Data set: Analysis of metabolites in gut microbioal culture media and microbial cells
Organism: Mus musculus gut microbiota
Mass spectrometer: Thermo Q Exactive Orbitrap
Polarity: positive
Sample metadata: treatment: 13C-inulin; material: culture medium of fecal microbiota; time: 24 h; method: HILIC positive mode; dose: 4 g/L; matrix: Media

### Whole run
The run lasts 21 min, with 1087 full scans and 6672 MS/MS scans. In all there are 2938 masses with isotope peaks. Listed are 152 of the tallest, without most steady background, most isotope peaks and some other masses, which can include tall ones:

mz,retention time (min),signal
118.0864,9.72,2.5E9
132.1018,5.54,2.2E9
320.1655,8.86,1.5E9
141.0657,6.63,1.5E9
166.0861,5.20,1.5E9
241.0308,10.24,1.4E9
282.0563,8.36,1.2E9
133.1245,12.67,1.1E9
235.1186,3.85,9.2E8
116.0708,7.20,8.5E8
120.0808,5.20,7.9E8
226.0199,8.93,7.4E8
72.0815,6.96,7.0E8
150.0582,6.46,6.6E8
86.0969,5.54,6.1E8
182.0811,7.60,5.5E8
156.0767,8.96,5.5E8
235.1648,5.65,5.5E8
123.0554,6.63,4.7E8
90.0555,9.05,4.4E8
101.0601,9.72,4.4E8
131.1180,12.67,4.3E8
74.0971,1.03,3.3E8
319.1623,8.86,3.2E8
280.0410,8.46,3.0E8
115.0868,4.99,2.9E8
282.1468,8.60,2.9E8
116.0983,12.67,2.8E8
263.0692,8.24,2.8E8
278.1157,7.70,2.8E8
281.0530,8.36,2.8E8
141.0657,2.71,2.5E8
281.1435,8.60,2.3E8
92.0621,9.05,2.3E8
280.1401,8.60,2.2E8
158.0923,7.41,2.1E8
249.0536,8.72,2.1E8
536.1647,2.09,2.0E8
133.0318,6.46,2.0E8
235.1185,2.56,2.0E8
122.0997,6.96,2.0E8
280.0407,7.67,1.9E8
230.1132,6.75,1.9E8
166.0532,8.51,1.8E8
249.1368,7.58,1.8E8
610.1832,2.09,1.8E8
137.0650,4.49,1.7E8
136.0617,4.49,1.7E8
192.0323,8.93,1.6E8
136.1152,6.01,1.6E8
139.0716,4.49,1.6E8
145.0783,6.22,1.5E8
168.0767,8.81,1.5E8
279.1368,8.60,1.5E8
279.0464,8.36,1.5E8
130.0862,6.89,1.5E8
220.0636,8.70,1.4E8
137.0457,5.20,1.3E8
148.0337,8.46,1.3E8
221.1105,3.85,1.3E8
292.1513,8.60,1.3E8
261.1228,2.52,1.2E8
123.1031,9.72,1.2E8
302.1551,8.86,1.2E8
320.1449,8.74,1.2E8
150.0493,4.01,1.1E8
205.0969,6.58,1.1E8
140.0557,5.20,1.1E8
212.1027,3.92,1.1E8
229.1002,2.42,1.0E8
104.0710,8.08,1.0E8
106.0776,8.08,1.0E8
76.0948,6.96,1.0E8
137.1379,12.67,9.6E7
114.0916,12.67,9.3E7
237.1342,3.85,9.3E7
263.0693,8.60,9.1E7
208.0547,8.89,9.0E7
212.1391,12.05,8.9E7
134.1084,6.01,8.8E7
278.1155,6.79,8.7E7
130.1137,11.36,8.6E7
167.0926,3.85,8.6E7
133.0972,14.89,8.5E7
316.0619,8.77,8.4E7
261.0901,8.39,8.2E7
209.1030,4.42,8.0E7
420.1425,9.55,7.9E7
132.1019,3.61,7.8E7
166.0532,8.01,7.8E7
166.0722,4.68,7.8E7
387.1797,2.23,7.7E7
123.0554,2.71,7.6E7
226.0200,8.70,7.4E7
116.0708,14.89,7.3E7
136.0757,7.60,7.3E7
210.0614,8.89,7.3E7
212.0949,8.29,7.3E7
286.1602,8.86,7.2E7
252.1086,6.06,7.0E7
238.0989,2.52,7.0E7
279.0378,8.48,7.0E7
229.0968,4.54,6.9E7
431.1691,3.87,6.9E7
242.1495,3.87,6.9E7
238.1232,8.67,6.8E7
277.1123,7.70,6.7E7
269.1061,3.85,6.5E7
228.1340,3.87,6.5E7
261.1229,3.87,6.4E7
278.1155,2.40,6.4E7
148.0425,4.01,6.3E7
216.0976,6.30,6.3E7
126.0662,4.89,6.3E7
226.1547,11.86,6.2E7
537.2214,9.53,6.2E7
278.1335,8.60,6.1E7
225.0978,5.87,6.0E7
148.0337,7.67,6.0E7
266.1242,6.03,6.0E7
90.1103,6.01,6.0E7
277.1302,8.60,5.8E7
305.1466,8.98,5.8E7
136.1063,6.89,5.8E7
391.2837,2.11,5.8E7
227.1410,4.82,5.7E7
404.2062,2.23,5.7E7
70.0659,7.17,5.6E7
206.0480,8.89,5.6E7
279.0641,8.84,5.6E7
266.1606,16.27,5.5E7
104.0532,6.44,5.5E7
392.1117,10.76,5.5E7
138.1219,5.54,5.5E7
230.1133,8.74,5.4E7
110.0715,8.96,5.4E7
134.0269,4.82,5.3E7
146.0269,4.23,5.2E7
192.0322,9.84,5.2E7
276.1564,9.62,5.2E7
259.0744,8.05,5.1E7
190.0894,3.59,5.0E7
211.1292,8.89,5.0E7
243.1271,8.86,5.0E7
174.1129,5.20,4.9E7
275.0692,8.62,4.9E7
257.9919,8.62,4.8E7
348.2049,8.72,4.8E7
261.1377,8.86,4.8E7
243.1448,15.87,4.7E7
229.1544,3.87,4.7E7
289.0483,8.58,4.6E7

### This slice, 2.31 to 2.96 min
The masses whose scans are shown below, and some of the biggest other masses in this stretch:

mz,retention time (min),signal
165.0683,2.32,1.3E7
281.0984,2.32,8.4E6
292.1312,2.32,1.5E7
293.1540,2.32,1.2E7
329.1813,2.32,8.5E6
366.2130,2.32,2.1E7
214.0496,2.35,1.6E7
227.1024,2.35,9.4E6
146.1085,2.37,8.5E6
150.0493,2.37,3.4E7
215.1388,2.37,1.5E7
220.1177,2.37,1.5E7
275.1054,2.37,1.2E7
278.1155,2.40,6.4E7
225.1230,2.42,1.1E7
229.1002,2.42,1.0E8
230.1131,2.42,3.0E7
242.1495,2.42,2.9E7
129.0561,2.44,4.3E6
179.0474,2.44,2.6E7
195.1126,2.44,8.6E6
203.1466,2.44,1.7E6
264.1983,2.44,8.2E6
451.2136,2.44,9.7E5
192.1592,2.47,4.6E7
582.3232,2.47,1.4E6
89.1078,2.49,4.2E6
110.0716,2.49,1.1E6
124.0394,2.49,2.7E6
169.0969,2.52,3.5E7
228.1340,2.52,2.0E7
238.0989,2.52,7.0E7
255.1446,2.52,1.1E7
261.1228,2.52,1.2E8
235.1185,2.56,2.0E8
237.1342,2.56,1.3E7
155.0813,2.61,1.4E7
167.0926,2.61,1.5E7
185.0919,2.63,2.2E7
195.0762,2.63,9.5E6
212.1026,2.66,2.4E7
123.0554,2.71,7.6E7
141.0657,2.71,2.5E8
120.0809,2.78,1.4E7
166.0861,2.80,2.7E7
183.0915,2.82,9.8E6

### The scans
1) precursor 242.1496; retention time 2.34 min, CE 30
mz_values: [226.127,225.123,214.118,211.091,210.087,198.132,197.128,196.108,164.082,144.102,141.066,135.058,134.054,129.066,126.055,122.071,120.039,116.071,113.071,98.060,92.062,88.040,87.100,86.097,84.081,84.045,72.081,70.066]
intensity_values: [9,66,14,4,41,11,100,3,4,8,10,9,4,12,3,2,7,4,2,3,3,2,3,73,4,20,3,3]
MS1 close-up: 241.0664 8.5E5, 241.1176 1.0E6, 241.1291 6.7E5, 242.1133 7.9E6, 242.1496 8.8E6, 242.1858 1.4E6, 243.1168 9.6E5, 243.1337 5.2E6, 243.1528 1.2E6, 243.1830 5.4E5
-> Tentatively CC(C)CC1NC(=O)C(CCC(N)=O)NC1=O or a related isomer (C11H19N3O3, [M+H]+). Class: Carboxylic acids and derivatives. The spectrum may be mixed.
Peak formulas, by exact mass:
- 84.045 = C4H6NO+
- 84.081 = C5H10N+
- 86.097 = C5H12N+
- 129.066 = C5H9N2O2+
- 141.066 = C6H9N2O2+
- 144.102 = C7H14NO2+
- 164.082 = C8H10N3O+
- 197.128 = C10H17N2O2+
- 214.118 = C9H16N3O3+
- 225.123 = C11H17N2O3+

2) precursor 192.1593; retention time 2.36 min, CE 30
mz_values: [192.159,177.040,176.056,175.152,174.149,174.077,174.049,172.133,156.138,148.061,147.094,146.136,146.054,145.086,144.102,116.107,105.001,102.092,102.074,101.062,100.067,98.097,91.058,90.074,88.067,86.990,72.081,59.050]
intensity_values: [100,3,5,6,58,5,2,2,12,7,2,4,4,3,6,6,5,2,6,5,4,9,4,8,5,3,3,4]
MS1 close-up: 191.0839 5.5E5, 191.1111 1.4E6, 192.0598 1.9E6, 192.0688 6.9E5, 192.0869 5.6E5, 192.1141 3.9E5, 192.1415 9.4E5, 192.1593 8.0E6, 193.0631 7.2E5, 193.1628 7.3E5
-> Composition C9H22NO3+; not identified further.
Peak formulas, by exact mass:
- 59.050 = C3H7O+
- 72.081 = C4H10N+
- 98.097 = C6H12N+
- 102.092 = C5H12NO+
- 116.107 = C6H14NO+
- 144.102 = C7H14NO2+
- 156.138 = C9H18NO+
- 174.149 = C9H20NO2+
- 192.159 = C9H22NO3+ (precursor)

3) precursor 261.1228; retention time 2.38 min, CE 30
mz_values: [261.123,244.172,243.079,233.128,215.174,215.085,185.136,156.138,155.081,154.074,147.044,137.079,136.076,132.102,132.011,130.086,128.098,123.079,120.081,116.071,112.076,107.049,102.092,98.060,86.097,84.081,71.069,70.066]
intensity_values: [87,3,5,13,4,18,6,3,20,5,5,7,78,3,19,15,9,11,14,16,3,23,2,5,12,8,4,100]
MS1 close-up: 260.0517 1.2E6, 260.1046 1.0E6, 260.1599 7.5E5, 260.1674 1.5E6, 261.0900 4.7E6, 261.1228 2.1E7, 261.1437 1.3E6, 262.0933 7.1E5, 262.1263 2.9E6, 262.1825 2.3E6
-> C14H16N2O3, [M+H]+: cyclo(tyrosyl-prolyl) or an isomer (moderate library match). C1(=O)C(Cc2ccc(O)cc2)N=C(O)C2CCCN12. Compound class: Organic acids and derivatives > Carboxylic acids and derivatives.
Peak formulas, by exact mass:
- 70.066 = C4H8N+
- 98.060 = C5H8NO+
- 107.049 = C7H7O+
- 136.076 = C8H10NO+
- 147.044 = C9H7O2+
- 155.081 = C7H11N2O2+
- 233.128 = C13H17N2O2+
- 261.123 = C14H17N2O3+ (precursor)

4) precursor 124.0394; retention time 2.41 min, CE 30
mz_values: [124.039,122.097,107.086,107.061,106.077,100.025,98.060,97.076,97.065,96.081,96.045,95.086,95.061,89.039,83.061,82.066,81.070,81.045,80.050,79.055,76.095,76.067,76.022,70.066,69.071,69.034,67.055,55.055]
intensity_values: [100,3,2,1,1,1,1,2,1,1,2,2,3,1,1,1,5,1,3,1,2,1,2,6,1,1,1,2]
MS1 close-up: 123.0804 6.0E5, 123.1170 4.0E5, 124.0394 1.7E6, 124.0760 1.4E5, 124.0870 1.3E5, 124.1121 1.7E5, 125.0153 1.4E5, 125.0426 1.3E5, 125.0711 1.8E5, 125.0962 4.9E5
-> Best ion formula, uncertain: C6H6NO2+.

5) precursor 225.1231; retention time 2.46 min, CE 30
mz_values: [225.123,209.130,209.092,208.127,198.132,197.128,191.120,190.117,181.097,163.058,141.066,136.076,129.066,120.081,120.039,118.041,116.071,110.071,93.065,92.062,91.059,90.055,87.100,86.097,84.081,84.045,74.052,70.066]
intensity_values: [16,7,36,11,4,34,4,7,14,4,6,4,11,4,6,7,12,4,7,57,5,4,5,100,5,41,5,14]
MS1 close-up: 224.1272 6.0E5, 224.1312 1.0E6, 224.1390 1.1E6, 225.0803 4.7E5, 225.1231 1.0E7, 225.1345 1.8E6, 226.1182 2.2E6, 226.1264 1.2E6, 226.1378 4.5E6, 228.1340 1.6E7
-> Elutes with scan 1, and the two masses fit one molecule, C11H19N3O3, as [M+H]+ there and [M+H-NH3]+ here. The ion is then C11H17N2O3+.
Peak formulas, by exact mass:
- 70.066 = C4H8N+
- 84.045 = C4H6NO+
- 84.081 = C5H10N+
- 86.097 = C5H12N+
- 90.055 = C3H8NO2+
- 92.062 = C7H8+•
- 116.071 = C5H10NO2+
- 120.081 = C8H10N+
- 129.066 = C5H9N2O2+
- 141.066 = C6H9N2O2+
- 181.097 = C9H13N2O2+
- 197.128 = C10H17N2O2+
- 209.092 = C10H13N2O3+
- 225.123 = C11H17N2O3+ (precursor)

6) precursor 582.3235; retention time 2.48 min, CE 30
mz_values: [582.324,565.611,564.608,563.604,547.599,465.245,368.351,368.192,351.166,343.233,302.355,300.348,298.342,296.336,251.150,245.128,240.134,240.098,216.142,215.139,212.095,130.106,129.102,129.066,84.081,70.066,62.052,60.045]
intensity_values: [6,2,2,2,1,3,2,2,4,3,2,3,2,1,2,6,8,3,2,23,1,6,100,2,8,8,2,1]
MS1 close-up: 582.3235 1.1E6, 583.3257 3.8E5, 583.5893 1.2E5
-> C26H44N7O8+; most likely C26H43N7O8 as [M+H]+. No structure assigned.
Possible structures for C26H43N7O8 [M+H]+ (probability):
- CC(C)C(NC(=O)C1CCCN1C(=O)C(CCCCN)NC(=O)C(CCC(N)=O)NC(=O)C1CCC(=O)N1)C(=O)O (in silico): 0.21
- not listed: 0.79
Peak formulas, by exact mass:
- 70.066 = C4H8N+
- 84.081 = C5H10N+
- 129.102 = C6H13N2O+
- 215.139 = C10H19N2O3+
- 240.134 = C11H18N3O3+
- 245.128 = C14H17N2O2+
- 582.324 = C26H44N7O8+ (precursor)

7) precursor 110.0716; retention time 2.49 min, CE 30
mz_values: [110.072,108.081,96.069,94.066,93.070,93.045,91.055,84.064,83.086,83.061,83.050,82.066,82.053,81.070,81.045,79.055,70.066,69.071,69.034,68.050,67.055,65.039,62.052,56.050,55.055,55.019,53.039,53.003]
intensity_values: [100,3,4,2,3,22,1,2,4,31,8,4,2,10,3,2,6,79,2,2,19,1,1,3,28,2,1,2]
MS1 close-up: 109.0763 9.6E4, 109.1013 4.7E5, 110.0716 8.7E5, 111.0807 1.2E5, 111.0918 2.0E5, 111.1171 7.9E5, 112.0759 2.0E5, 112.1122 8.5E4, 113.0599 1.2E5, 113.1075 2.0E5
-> C5H8N3+; most likely C5H7N3 as [M+H]+. No structure assigned.

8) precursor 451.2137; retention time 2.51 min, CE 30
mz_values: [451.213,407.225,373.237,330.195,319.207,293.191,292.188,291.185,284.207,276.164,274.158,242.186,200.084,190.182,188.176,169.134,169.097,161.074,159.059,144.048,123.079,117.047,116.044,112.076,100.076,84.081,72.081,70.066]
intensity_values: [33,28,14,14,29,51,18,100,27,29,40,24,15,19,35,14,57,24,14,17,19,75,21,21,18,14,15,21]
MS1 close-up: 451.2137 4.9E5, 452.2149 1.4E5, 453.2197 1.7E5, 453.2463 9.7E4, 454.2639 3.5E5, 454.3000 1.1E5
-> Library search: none. No formula scored well. Mass differences fit CO2 to 407.225. Small ions: 112.076 C6H10NO+, 100.076 C5H10NO+, 84.081 C5H10N+, 72.081 C4H10N+, 70.066 C4H8N+. Often a marker: 70.066 (proline immonium); isomers are possible.

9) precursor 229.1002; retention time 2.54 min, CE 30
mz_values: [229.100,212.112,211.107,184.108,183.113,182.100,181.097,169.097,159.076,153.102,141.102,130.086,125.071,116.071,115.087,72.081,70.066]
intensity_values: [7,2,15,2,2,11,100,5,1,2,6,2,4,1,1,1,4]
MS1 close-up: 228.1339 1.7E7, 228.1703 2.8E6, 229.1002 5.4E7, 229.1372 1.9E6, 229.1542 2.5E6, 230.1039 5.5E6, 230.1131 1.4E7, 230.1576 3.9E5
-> C10H17N2O2S+; most likely C10H16N2O2S as [M+H]+. No structure assigned. Class: Carboxylic acids and derivatives.
Possible structures for C10H16N2O2S [M+H]+ (probability):
- cyclo(methionylpropyl), CSCCC1NC(=O)C2CCCN2C1=O: 0.31
- not listed: 0.69
Peak formulas, by exact mass:
- 70.066 = C4H8N+
- 141.102 = C7H13N2O+
- 169.097 = C8H13N2O2+
- 181.097 = C9H13N2O2+
- 229.100 = C10H17N2O2S+ (precursor)

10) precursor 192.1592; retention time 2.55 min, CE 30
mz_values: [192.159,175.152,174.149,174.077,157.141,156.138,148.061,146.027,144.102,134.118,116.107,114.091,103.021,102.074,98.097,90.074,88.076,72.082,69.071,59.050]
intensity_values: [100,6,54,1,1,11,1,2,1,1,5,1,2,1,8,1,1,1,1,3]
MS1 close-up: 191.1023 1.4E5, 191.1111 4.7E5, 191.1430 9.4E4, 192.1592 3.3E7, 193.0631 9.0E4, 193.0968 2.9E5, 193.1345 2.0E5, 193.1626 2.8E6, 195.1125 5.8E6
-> Neutral formula C9H21NO3 ([M+H]+); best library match Triisopropanolamine, SMILES CC(O)CN(CC(C)O)CC(C)O.
Peak formulas, by exact mass:
- 59.050 = C3H7O+
- 98.097 = C6H12N+
- 114.091 = C6H12NO+
- 116.107 = C6H14NO+
- 156.138 = C9H18NO+
- 174.149 = C9H20NO2+
- 192.159 = C9H22NO3+ (precursor)

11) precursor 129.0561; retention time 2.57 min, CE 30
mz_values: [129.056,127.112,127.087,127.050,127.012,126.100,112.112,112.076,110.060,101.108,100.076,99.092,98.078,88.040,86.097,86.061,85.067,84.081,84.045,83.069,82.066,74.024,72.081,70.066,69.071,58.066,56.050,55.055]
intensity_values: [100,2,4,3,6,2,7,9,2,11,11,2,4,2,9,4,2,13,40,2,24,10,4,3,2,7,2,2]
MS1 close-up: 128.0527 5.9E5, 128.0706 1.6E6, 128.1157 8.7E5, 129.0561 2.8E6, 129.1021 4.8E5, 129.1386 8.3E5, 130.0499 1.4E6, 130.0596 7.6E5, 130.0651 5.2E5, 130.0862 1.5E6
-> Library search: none. No formula scored well. Small ions: 69.071 C5H9+, 56.050 C3H6N+.

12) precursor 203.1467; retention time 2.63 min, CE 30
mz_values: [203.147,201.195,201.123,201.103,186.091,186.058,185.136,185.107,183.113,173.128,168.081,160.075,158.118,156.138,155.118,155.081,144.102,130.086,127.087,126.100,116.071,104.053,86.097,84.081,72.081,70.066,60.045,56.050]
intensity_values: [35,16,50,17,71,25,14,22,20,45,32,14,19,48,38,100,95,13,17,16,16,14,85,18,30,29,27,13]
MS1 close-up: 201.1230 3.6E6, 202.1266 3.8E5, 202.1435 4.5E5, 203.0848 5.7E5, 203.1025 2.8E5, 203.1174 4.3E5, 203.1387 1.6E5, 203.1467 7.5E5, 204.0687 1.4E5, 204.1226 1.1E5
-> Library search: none. No formula scored well. The spectrum may be mixed.

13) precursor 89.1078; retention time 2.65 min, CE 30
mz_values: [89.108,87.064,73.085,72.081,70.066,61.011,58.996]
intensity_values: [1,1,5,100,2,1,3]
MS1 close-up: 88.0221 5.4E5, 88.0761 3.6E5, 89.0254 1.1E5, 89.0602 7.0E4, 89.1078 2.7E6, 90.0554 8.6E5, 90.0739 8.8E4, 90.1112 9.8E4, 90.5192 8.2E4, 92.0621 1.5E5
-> Composition C4H13N2+; not identified further. Class: Organonitrogen compounds. May be an in-source fragment.
Peak formulas, by exact mass:
- 72.081 = C4H10N+
- 89.108 = C4H13N2+ (precursor)

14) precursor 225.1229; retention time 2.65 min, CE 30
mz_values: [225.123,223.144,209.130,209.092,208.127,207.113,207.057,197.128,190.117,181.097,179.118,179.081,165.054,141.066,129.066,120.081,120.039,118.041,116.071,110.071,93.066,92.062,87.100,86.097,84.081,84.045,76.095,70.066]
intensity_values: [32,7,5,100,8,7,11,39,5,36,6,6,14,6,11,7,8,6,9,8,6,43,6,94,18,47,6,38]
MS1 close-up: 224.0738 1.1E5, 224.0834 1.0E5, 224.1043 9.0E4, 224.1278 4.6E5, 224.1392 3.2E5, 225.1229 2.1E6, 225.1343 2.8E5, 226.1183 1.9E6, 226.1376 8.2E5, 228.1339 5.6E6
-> This mass peaks at the same time as that of scan 1, and the two masses fit one molecule, C11H19N3O3, as [M+H]+ there and [M+H-NH3]+ here. That would make the ion C11H17N2O3+.
Peak formulas, by exact mass:
- 70.066 = C4H8N+
- 84.045 = C4H6NO+
- 84.081 = C5H10N+
- 86.097 = C5H12N+
- 92.062 = C7H8+•
- 116.071 = C5H10NO2+
- 120.081 = C8H10N+
- 129.066 = C5H9N2O2+
- 141.066 = C6H9N2O2+
- 165.054 = C9H9O3+
- 179.081 = C9H11N2O2+
- 179.118 = C10H15N2O+
- 181.097 = C9H13N2O2+
- 197.128 = C10H17N2O2+
- 207.113 = C11H15N2O2+
- 209.092 = C10H13N2O3+
- 225.123 = C11H17N2O3+ (precursor)

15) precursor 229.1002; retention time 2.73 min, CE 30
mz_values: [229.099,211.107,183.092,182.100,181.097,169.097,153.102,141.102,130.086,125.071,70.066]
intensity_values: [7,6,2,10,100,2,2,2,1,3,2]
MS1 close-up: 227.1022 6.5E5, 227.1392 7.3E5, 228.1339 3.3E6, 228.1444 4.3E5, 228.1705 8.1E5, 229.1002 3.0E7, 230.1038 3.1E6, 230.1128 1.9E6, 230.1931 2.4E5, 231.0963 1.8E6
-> C10H17N2O2S+; most likely C10H16N2O2S as [M+H]+. No structure assigned. Class: Carboxylic acids and derivatives.
Possible structures for C10H16N2O2S [M+H]+ (probability):
- cyclo(methionylpropyl), CSCCC1NC(=O)C2CCCN2C1=O: 0.31
- not listed: 0.69
Peak formulas, by exact mass:
- 181.097 = C9H13N2O2+
- 229.099 = C10H17N2O2S+ (precursor)

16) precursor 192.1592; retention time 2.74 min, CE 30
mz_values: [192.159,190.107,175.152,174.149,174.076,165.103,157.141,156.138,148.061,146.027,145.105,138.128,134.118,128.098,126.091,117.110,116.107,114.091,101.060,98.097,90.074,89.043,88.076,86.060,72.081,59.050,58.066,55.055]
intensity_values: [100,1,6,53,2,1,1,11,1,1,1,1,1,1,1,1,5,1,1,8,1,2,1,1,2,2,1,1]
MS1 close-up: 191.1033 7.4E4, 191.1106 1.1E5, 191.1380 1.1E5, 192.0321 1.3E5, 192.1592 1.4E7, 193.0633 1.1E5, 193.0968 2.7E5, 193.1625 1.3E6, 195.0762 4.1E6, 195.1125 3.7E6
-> Level 2: Triisopropanolamine | C9H21NO3 | [M+H]+ | C(C)(O)CN(CC(C)O)CC(C)O.
Peak formulas, by exact mass:
- 59.050 = C3H7O+
- 98.097 = C6H12N+
- 114.091 = C6H12NO+
- 116.107 = C6H14NO+
- 138.128 = C9H16N+
- 156.138 = C9H18NO+
- 174.149 = C9H20NO2+
- 192.159 = C9H22NO3+ (precursor)

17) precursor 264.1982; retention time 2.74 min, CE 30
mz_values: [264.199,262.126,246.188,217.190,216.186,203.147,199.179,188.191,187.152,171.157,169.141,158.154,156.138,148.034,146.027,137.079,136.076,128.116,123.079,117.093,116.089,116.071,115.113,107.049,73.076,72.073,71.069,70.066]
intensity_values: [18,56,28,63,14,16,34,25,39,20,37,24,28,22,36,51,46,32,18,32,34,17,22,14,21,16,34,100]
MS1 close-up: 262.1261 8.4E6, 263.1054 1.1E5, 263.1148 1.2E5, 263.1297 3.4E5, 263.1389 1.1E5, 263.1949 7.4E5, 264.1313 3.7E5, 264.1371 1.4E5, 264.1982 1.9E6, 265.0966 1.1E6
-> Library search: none. No formula scored well. Mass differences fit H2O to 246.188. Small ions: 115.113 C7H15O+, 70.066 C4H8N+. Often a marker: 70.066 (proline immonium); isomers are possible.

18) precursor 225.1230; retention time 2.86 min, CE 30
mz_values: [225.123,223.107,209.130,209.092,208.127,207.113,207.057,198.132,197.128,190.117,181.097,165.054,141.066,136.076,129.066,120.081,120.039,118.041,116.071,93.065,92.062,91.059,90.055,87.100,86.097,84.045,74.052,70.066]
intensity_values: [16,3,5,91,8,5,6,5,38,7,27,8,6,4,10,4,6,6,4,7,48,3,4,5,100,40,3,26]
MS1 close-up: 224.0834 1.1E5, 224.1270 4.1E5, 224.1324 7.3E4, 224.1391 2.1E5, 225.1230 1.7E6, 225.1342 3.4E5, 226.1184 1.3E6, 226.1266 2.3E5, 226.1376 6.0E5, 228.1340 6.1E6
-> This mass peaks at the same time as that of scan 1, and together they fit one molecule, C11H19N3O3, as [M+H]+ there and [M+H-NH3]+ here. So this ion is probably C11H17N2O3+.
Peak formulas, by exact mass:
- 70.066 = C4H8N+
- 84.045 = C4H6NO+
- 86.097 = C5H12N+
- 92.062 = C7H8+•
- 120.081 = C8H10N+
- 129.066 = C5H9N2O2+
- 141.066 = C6H9N2O2+
- 165.054 = C9H9O3+
- 181.097 = C9H13N2O2+
- 197.128 = C10H17N2O2+
- 207.113 = C11H15N2O2+
- 209.092 = C10H13N2O3+
- 225.123 = C11H17N2O3+ (precursor)

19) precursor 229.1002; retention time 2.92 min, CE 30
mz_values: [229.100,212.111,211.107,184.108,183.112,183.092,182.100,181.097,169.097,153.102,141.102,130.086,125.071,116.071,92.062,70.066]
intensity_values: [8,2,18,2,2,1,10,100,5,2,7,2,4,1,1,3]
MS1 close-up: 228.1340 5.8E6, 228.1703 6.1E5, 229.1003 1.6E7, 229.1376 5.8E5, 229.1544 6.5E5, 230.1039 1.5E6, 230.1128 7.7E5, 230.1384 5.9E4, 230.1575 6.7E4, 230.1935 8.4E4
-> Composition C10H17N2O2S+; not identified further. Class: Carboxylic acids and derivatives.
Peak formulas, by exact mass:
- 141.102 = C7H13N2O+
- 169.097 = C8H13N2O2+
- 181.097 = C9H13N2O2+
- 229.100 = C10H17N2O2S+ (precursor)

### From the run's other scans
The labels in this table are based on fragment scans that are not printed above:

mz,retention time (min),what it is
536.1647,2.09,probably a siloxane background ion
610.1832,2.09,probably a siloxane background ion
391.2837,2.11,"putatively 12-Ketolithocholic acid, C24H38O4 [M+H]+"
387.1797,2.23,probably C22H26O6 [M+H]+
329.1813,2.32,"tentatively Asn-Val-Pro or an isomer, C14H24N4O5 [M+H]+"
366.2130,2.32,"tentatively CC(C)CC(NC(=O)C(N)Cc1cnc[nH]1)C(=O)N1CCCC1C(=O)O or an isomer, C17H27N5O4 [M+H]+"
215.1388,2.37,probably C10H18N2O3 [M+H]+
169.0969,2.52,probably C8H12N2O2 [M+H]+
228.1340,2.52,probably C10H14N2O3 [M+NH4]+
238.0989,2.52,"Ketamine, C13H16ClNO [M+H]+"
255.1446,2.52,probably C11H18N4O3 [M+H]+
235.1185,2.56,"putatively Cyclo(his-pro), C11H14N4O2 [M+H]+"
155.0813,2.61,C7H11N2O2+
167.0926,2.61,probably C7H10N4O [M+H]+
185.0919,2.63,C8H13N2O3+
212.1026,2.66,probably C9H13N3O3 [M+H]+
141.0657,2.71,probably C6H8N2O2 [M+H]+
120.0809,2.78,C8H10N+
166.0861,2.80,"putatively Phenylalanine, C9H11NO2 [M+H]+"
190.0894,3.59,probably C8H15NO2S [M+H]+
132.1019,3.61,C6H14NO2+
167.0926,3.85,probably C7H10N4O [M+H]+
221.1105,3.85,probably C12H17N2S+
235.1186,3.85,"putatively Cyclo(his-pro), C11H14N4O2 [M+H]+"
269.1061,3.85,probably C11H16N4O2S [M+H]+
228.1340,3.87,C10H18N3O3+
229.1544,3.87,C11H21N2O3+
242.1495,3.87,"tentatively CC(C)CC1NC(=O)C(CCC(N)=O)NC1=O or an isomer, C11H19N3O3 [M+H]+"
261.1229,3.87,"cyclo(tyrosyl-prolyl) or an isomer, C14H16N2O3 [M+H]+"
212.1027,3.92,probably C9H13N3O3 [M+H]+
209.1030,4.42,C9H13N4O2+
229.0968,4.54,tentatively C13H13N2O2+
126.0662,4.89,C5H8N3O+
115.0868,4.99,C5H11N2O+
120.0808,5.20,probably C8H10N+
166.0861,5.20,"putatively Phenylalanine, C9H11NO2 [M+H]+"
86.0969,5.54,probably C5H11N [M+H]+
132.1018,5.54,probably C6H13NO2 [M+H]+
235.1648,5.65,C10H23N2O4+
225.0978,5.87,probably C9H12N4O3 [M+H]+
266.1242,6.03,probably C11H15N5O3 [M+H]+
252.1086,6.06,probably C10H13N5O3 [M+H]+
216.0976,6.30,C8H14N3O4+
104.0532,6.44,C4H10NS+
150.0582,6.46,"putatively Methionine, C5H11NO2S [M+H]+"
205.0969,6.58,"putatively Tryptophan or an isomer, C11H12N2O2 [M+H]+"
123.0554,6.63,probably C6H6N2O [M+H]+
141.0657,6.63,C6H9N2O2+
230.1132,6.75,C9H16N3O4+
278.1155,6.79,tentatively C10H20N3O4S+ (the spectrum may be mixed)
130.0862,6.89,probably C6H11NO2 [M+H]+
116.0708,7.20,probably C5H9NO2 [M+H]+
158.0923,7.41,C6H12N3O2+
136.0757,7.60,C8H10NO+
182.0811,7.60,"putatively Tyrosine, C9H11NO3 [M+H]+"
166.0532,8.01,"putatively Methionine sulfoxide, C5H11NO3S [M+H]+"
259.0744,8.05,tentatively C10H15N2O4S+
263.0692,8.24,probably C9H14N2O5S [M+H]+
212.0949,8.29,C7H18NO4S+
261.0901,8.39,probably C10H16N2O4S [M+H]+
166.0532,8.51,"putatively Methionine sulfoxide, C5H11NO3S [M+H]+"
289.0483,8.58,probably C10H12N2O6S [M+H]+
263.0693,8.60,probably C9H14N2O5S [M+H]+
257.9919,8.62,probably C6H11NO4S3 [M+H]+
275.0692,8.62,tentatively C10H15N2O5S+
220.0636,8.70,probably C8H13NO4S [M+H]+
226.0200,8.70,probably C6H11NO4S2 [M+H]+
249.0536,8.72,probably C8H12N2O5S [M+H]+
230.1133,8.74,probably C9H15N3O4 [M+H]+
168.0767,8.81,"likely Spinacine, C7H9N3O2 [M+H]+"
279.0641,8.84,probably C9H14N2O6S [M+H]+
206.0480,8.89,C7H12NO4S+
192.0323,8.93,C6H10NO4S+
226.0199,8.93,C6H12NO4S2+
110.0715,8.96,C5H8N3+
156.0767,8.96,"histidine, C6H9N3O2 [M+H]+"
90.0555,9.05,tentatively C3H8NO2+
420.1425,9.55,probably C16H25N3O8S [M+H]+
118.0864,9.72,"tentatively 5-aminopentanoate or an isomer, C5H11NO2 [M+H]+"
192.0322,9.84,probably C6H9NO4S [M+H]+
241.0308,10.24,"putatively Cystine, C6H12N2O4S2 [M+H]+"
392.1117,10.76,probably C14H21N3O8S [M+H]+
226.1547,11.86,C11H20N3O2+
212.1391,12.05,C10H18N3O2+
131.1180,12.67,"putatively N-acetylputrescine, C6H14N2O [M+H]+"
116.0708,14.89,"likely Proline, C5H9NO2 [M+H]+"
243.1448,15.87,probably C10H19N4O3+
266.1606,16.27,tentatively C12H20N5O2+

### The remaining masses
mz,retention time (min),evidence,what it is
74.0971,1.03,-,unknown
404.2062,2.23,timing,probably [M+NH4]+ of the molecule that gives 387.1797 (C22H26O6)
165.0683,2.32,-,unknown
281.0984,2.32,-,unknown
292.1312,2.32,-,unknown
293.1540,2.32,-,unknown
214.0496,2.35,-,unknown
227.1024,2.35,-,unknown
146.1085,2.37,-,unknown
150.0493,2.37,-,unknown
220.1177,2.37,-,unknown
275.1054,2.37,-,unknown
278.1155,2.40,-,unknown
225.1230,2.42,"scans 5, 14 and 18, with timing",probably [M+H-NH3]+ of the molecule that gives 242.1495 (tentatively CC(C)CC1NC(=O)C(CCC(N)=O)NC1=O or an isomer)
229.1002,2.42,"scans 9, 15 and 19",probably C10H16N2O2S [M+H]+
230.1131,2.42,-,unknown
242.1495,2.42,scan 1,"tentatively CC(C)CC1NC(=O)C(CCC(N)=O)NC1=O or an isomer, C11H19N3O3 [M+H]+ (the spectrum may be mixed)"
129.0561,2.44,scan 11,unknown
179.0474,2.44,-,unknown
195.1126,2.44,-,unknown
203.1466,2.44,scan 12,unknown
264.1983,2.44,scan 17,unknown
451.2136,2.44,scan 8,unknown
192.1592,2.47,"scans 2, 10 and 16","putatively Triisopropanolamine, C9H21NO3 [M+H]+, usually a lab contaminant"
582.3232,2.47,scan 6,probably C26H43N7O8 [M+H]+
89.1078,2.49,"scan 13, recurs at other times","C4H13N2+ (perhaps background, or a peak's tail)"
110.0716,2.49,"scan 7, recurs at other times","probably C5H7N3 [M+H]+ (perhaps background, or a peak's tail)"
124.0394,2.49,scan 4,tentatively C6H6NO2+
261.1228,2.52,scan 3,"tentatively cyclo(tyrosyl-prolyl) or an isomer, C14H16N2O3 [M+H]+"
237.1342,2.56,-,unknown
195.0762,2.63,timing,probably [M+H-NH3]+ of the molecule that gives 212.1026 (C9H13N3O3)
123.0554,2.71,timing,probably [M+H-H2O]+ of the molecule that gives 141.0657 (C6H8N2O2)
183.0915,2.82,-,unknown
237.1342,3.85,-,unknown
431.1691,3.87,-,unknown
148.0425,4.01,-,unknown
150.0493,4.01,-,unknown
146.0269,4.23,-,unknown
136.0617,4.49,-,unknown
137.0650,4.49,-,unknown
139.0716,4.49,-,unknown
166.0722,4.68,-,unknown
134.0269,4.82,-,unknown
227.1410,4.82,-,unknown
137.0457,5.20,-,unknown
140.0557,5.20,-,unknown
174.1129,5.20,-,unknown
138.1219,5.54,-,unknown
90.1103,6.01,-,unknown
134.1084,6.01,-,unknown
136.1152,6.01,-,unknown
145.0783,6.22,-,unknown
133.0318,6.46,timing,probably [M+H-NH3]+ of the molecule that gives 150.0582 (putatively Methionine)
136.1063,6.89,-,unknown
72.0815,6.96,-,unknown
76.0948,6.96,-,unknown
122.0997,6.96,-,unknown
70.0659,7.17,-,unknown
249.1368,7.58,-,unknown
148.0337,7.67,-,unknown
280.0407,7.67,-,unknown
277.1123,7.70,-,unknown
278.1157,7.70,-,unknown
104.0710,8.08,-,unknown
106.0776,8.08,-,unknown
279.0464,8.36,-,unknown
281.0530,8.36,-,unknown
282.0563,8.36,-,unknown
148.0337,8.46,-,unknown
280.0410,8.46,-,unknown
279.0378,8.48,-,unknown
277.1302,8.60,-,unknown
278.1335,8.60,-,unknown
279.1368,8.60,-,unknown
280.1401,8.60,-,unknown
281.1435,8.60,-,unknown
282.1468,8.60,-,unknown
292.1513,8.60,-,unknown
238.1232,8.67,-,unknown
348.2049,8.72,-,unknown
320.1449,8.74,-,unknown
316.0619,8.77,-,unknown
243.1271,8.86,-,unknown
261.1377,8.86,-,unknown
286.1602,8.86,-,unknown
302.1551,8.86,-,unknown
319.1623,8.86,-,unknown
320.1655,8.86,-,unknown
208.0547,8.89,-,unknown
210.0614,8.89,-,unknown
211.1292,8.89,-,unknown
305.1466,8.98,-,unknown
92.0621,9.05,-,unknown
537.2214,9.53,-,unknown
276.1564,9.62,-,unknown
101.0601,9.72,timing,probably [M+H-NH3]+ of the molecule that gives 118.0864 (tentatively 5-aminopentanoate or an isomer)
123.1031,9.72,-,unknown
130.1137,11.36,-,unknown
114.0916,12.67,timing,probably [M+H-NH3]+ of the molecule that gives 131.1180 (putatively N-acetylputrescine)
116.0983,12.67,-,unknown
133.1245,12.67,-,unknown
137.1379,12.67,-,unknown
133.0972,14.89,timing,probably [M+NH4]+ of the molecule that gives 116.0708 (likely Proline)

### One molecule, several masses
- At 2.23 min, 2 masses probably come from one molecule, C22H26O6: 387.1797 [M+H]+ and 404.2062 [M+NH4]+.
- At 2.42 min, 2 masses probably come from one molecule, tentatively CC(C)CC1NC(=O)C(CCC(N)=O)NC1=O or an isomer (C11H19N3O3): 242.1495 [M+H]+ and 225.1230 [M+H-NH3]+.
- At 2.66 min, 2 masses probably come from one molecule, C9H13N3O3: 212.1026 [M+H]+ and 195.0762 [M+H-NH3]+.
- At 2.71 min, 2 masses probably come from one molecule, C6H8N2O2: 141.0657 [M+H]+ and 123.0554 [M+H-H2O]+.
- At 6.46 min, 2 masses probably come from one molecule, putatively Methionine (C5H11NO2S): 150.0582 [M+H]+ and 133.0318 [M+H-NH3]+.
- At 9.72 min, 2 masses probably come from one molecule, tentatively 5-aminopentanoate or an isomer (C5H11NO2): 118.0864 [M+H]+ and 101.0601 [M+H-NH3]+.
- At 12.67 min, 2 masses probably come from one molecule, putatively N-acetylputrescine (C6H14N2O): 131.1180 [M+H]+ and 114.0916 [M+H-NH3]+.
- At 14.89 min, 2 masses probably come from one molecule, likely Proline (C5H9NO2): 116.0708 [M+H]+ and 133.0972 [M+NH4]+.